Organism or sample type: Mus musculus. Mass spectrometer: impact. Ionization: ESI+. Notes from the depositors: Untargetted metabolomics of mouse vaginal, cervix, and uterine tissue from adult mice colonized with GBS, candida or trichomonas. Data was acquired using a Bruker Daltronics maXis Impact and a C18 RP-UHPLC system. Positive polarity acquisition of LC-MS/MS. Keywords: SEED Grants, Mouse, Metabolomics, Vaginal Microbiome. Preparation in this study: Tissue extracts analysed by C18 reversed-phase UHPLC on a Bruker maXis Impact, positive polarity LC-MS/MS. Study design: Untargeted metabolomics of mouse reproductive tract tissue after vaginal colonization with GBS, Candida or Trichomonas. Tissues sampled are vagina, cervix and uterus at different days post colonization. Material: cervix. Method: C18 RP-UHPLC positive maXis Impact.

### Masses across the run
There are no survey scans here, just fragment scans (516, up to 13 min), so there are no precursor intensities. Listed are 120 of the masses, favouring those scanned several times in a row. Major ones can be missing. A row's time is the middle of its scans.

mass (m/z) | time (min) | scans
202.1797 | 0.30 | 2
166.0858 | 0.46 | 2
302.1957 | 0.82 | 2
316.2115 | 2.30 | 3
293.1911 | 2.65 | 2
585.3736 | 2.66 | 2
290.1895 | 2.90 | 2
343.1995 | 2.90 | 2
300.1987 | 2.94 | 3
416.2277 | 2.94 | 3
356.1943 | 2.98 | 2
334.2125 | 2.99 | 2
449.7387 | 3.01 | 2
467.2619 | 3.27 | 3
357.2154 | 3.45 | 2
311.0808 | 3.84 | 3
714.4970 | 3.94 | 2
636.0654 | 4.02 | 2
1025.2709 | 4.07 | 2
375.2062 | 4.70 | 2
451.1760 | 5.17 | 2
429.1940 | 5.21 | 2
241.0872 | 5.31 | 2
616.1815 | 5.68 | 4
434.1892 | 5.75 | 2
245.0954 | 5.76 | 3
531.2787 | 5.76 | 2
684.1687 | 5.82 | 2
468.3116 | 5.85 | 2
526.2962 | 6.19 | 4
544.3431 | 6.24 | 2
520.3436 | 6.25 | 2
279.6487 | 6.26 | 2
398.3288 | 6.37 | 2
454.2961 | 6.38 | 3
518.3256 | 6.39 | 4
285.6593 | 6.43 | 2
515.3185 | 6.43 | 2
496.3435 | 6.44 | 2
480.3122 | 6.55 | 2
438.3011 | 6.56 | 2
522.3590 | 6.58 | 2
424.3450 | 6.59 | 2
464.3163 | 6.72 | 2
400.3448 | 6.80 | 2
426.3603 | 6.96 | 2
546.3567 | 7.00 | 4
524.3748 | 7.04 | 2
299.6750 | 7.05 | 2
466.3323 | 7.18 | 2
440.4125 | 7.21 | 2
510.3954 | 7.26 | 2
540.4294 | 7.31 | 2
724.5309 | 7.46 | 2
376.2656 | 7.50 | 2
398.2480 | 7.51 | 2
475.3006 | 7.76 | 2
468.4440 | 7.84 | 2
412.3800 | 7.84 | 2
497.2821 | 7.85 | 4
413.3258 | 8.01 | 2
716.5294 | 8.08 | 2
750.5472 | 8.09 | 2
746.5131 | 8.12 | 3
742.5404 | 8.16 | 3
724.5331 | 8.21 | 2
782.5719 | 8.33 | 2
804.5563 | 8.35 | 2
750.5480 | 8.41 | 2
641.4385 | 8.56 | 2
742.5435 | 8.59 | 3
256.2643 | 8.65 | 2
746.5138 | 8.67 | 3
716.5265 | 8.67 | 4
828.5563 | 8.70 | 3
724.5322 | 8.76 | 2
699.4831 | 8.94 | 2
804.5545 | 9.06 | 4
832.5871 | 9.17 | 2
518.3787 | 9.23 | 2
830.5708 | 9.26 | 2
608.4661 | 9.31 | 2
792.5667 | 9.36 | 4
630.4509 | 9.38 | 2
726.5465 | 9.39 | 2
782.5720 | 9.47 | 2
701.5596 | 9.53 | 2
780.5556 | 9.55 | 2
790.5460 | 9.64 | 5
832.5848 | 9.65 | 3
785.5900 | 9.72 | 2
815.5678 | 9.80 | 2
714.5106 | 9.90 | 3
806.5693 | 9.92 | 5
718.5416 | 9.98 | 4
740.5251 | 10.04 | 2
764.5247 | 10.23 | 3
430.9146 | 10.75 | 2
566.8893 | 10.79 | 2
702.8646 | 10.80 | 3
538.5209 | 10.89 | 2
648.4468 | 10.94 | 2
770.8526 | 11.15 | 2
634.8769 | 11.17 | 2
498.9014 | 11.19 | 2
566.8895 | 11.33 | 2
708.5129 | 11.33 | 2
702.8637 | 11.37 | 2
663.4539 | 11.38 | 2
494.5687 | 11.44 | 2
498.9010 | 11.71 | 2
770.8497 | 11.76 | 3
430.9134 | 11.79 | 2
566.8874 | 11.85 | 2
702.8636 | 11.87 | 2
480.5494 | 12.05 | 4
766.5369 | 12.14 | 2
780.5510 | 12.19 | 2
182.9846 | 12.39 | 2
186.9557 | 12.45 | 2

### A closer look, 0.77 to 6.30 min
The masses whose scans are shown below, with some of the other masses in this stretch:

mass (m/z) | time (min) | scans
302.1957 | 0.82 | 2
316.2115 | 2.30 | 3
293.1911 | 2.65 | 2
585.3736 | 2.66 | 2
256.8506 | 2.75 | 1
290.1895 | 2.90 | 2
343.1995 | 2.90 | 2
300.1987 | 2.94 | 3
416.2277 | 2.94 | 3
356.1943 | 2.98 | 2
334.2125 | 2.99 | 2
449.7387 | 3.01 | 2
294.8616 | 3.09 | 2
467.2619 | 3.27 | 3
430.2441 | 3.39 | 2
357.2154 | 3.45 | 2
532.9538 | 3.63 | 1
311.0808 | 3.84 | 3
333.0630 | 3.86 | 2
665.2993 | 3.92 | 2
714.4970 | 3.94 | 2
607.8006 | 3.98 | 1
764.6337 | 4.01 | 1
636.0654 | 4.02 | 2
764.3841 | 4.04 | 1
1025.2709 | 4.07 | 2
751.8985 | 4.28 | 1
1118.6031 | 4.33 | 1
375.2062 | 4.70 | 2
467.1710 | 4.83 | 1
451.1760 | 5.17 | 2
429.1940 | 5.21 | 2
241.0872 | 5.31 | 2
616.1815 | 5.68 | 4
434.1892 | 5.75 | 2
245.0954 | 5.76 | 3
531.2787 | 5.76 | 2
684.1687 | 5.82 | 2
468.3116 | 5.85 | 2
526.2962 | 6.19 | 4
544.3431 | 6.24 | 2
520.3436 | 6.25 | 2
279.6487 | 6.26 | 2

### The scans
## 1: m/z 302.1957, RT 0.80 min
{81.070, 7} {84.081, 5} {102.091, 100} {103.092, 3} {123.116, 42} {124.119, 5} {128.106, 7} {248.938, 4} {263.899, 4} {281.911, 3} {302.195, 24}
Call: [M+H]+ of C15H27NO5; best candidate, uncertain: CC1(C)CC(OC(=O)CCC(=O)O)CC(C)(C)N1CCO.
Structure candidates for C15H27NO5 [M+H]+, most likely first: CC1(C)CC(OC(=O)CCC(=O)O)CC(C)(C)N1CCO 0.66 | CC1(C)CC(O)CC(C)(C)N1CCOC(=O)CCC(=O)O 0.05 | CCON1C(C)(C)CC(OC(=O)CCC(=O)O)CC1(C)C 0.04 | CC(O)N1C(C)(C)CC(OC(=O)CCC(=O)O)CC1(C)C 0.03 | none of these 0.22

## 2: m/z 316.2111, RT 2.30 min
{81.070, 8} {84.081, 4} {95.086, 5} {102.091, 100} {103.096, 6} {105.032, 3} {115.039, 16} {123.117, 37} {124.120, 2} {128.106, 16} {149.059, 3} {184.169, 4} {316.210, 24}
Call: Ion C16H30NO5+, likely [M+H]+ of C16H29NO5; structure open. Likely class: Fatty Acyls.
Structure candidates for C16H29NO5 [M+H]+, most likely first: COC(=O)CCC(=O)OCCN1C(C)(C)CC(O)CC1(C)C 0.11 | CC1(C)CC(OC(=O)CCCC(=O)O)CC(C)(C)N1CCO (in silico) 0.03 | COC(=O)CCC(=O)OC1CC(C)(C)N(CCO)C(C)(C)C1 (in silico) 0.03 | none of these 0.83

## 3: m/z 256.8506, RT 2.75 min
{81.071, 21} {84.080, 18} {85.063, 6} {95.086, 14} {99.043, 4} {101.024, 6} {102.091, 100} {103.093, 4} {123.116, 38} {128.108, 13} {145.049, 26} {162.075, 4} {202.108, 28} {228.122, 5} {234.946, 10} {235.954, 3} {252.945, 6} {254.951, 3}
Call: No confident formula. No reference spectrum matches.

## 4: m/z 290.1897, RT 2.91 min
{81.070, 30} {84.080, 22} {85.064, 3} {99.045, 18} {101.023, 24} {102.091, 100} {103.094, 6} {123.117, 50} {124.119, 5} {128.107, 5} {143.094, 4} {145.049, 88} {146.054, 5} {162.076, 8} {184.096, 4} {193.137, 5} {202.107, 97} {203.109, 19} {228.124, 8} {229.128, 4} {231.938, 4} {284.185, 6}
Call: Small ions: 123.117 C9H15+, 99.045 C5H7O2+, 84.080 C5H10N+, 81.070 C6H9+. No confident formula. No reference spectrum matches.

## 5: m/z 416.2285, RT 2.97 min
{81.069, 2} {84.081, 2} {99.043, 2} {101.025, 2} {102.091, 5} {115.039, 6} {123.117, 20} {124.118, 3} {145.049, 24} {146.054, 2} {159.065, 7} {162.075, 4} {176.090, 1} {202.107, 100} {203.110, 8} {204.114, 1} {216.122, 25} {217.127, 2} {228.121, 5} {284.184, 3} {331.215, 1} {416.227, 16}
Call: Ion formula probably C20H34NO8+. This scan alone may not settle the call.

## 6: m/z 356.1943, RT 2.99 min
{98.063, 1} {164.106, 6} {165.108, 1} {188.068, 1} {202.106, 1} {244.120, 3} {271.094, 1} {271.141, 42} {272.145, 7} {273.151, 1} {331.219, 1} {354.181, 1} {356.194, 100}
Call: Ion formula probably C18H27N3NaO3+. Another ion of the same compound would help confirm this.

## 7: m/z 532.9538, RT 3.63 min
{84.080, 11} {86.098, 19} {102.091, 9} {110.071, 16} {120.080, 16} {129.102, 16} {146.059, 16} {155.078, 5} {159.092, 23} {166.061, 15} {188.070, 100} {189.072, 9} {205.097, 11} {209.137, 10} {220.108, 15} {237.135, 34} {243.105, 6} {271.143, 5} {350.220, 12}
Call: Small ions: 159.092 C10H11N2+, 110.071 C5H8N3+, 86.098 C5H12N+, 84.080 C5H10N+. No confident formula. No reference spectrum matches.

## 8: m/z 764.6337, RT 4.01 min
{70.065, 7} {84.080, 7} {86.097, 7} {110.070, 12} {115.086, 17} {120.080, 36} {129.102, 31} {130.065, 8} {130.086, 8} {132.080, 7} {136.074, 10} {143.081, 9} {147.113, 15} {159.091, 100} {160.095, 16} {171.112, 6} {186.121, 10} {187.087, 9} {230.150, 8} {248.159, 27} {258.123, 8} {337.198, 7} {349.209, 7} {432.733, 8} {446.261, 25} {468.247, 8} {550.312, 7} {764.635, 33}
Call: Small ions: 115.086 C5H11N2O+, 86.097 C5H12N+, 84.080 C5H10N+, 70.065 C4H8N+. No confident formula. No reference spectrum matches.

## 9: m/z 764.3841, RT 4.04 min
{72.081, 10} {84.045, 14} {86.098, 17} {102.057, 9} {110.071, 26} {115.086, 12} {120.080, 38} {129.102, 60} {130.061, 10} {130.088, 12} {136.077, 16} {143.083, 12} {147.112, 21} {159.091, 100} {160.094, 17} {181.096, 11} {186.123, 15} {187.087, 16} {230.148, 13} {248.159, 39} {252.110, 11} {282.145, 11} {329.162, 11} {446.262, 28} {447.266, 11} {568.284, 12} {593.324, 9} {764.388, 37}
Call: Small ions: 136.077 C8H10NO+, 130.088 C6H12NO2+, 110.071 C5H8N3+, 84.045 C4H6NO+, 72.081 C4H10N+. No confident formula. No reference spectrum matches.

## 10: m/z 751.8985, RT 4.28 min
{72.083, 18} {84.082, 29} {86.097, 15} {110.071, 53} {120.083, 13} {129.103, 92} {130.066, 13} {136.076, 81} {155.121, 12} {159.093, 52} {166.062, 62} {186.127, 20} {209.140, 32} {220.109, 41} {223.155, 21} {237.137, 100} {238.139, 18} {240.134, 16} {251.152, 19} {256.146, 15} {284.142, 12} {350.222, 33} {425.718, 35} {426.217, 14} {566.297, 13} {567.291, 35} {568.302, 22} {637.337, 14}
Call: Small ions: 159.093 C10H11N2+, 130.066 C9H8N+, 110.071 C5H8N3+, 86.097 C5H12N+. No confident formula. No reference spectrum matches.

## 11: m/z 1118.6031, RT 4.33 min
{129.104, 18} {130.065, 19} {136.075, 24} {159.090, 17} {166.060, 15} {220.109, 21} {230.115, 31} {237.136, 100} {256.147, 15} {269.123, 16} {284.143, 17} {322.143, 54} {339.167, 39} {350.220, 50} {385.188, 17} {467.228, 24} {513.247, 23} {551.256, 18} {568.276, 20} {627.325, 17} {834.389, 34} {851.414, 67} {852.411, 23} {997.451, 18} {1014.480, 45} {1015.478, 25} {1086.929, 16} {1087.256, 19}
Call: Small ions: 130.065 C9H8N+. No confident formula. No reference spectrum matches.

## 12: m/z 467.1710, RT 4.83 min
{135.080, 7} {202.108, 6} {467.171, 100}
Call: Ion C24H28NaO8+, likely [M+Na]+ of C24H28O8; structure open. Another ion of the same compound would help confirm this.

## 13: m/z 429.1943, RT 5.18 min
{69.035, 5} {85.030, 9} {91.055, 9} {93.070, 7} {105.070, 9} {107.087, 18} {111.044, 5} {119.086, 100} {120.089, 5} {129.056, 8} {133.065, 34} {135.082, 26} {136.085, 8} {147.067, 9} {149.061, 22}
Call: Composition C24H29O7+; not identified further.

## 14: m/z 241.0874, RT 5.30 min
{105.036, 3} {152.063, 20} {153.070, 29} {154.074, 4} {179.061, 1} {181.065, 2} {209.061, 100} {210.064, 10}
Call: C15H12O3, seen as [M+H]+. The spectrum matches Methyl 2-benzoylbenzoate, COC(=O)c1ccccc1C(=O)c1ccccc1 (MSI level 2).

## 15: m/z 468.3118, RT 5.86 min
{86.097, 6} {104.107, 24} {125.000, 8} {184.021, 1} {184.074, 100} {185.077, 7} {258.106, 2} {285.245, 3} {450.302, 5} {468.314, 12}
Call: LPC 14:0, C22H46NO7P, [M+H]+; lysophosphatidylcholine by its class-specific fragments.

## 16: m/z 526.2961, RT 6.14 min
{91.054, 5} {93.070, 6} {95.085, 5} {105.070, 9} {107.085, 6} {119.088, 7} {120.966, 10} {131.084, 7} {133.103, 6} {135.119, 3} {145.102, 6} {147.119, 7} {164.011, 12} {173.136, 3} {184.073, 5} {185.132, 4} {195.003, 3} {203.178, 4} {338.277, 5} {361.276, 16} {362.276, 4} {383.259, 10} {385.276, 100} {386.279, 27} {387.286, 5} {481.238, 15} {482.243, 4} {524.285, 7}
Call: Fragments are those of a lysophosphatidylethanolamine. Mass fits LPE 22:6, C27H44NO7P, as [M+H]+.

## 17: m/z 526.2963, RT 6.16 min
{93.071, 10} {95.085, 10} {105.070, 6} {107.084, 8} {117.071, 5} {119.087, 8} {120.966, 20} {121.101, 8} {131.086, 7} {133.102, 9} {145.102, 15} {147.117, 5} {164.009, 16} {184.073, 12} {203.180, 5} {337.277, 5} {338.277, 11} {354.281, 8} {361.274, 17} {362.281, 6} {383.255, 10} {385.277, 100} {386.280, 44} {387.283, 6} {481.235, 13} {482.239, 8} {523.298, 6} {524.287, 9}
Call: Composition C27H45NO7P+; not identified further. Likely class: Glycerophospholipids.

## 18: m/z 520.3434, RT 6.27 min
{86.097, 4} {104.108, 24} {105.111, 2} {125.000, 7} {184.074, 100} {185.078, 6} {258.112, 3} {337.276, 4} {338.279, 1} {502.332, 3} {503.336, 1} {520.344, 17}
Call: Level 3: LPC 18:2 | C26H50NO7P | [M+H]+.

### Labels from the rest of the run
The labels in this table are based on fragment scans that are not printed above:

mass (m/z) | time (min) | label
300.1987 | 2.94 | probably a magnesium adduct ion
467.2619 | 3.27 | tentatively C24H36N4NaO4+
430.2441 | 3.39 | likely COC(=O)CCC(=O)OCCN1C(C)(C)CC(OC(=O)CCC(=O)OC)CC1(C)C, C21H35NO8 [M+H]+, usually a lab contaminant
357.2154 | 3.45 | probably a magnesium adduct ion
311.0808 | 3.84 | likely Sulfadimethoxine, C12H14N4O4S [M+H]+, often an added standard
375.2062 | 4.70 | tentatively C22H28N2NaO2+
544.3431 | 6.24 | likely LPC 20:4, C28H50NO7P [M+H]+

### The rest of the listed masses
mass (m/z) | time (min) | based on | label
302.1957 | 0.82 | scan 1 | tentatively CC1(C)CC(OC(=O)CCC(=O)O)CC(C)(C)N1CCO, C15H27NO5 [M+H]+, usually a lab contaminant
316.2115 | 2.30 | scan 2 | probably C16H29NO5 [M+H]+
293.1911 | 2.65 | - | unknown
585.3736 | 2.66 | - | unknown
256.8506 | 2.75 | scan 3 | unknown
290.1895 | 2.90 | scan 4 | unknown
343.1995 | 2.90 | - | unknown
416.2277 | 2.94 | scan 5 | tentatively C20H34NO8+
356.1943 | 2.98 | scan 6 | tentatively C18H27N3NaO3+
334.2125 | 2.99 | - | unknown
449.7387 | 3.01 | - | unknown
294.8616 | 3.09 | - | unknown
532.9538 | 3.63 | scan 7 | unknown
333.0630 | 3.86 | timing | probably [M+Na]+ of the molecule that gives 311.0808 (likely Sulfadimethoxine), often an added standard
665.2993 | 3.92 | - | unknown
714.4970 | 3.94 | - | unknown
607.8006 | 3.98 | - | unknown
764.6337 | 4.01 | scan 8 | unknown
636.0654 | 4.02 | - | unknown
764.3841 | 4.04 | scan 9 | unknown
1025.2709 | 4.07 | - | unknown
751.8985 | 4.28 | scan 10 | unknown
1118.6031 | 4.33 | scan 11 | unknown
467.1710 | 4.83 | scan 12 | probably C24H28O8 [M+Na]+
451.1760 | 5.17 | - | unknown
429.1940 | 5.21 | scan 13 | C24H29O7+
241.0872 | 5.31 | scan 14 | putatively Methyl 2-benzoylbenzoate, C15H12O3 [M+H]+, usually a lab contaminant
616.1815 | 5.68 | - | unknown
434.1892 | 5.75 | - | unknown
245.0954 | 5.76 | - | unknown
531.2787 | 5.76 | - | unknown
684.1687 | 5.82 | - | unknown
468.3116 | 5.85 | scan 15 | LPC 14:0, C22H46NO7P [M+H]+
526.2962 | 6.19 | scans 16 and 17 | LPE 22:6, C27H44NO7P [M+H]+
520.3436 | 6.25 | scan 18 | LPC 18:2, C26H50NO7P [M+H]+
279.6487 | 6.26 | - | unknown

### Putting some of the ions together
- At 3.84 min, 2 masses probably come from one molecule, likely Sulfadimethoxine (C12H14N4O4S), often an added standard: 311.0808 [M+H]+ and 333.0630 [M+Na]+.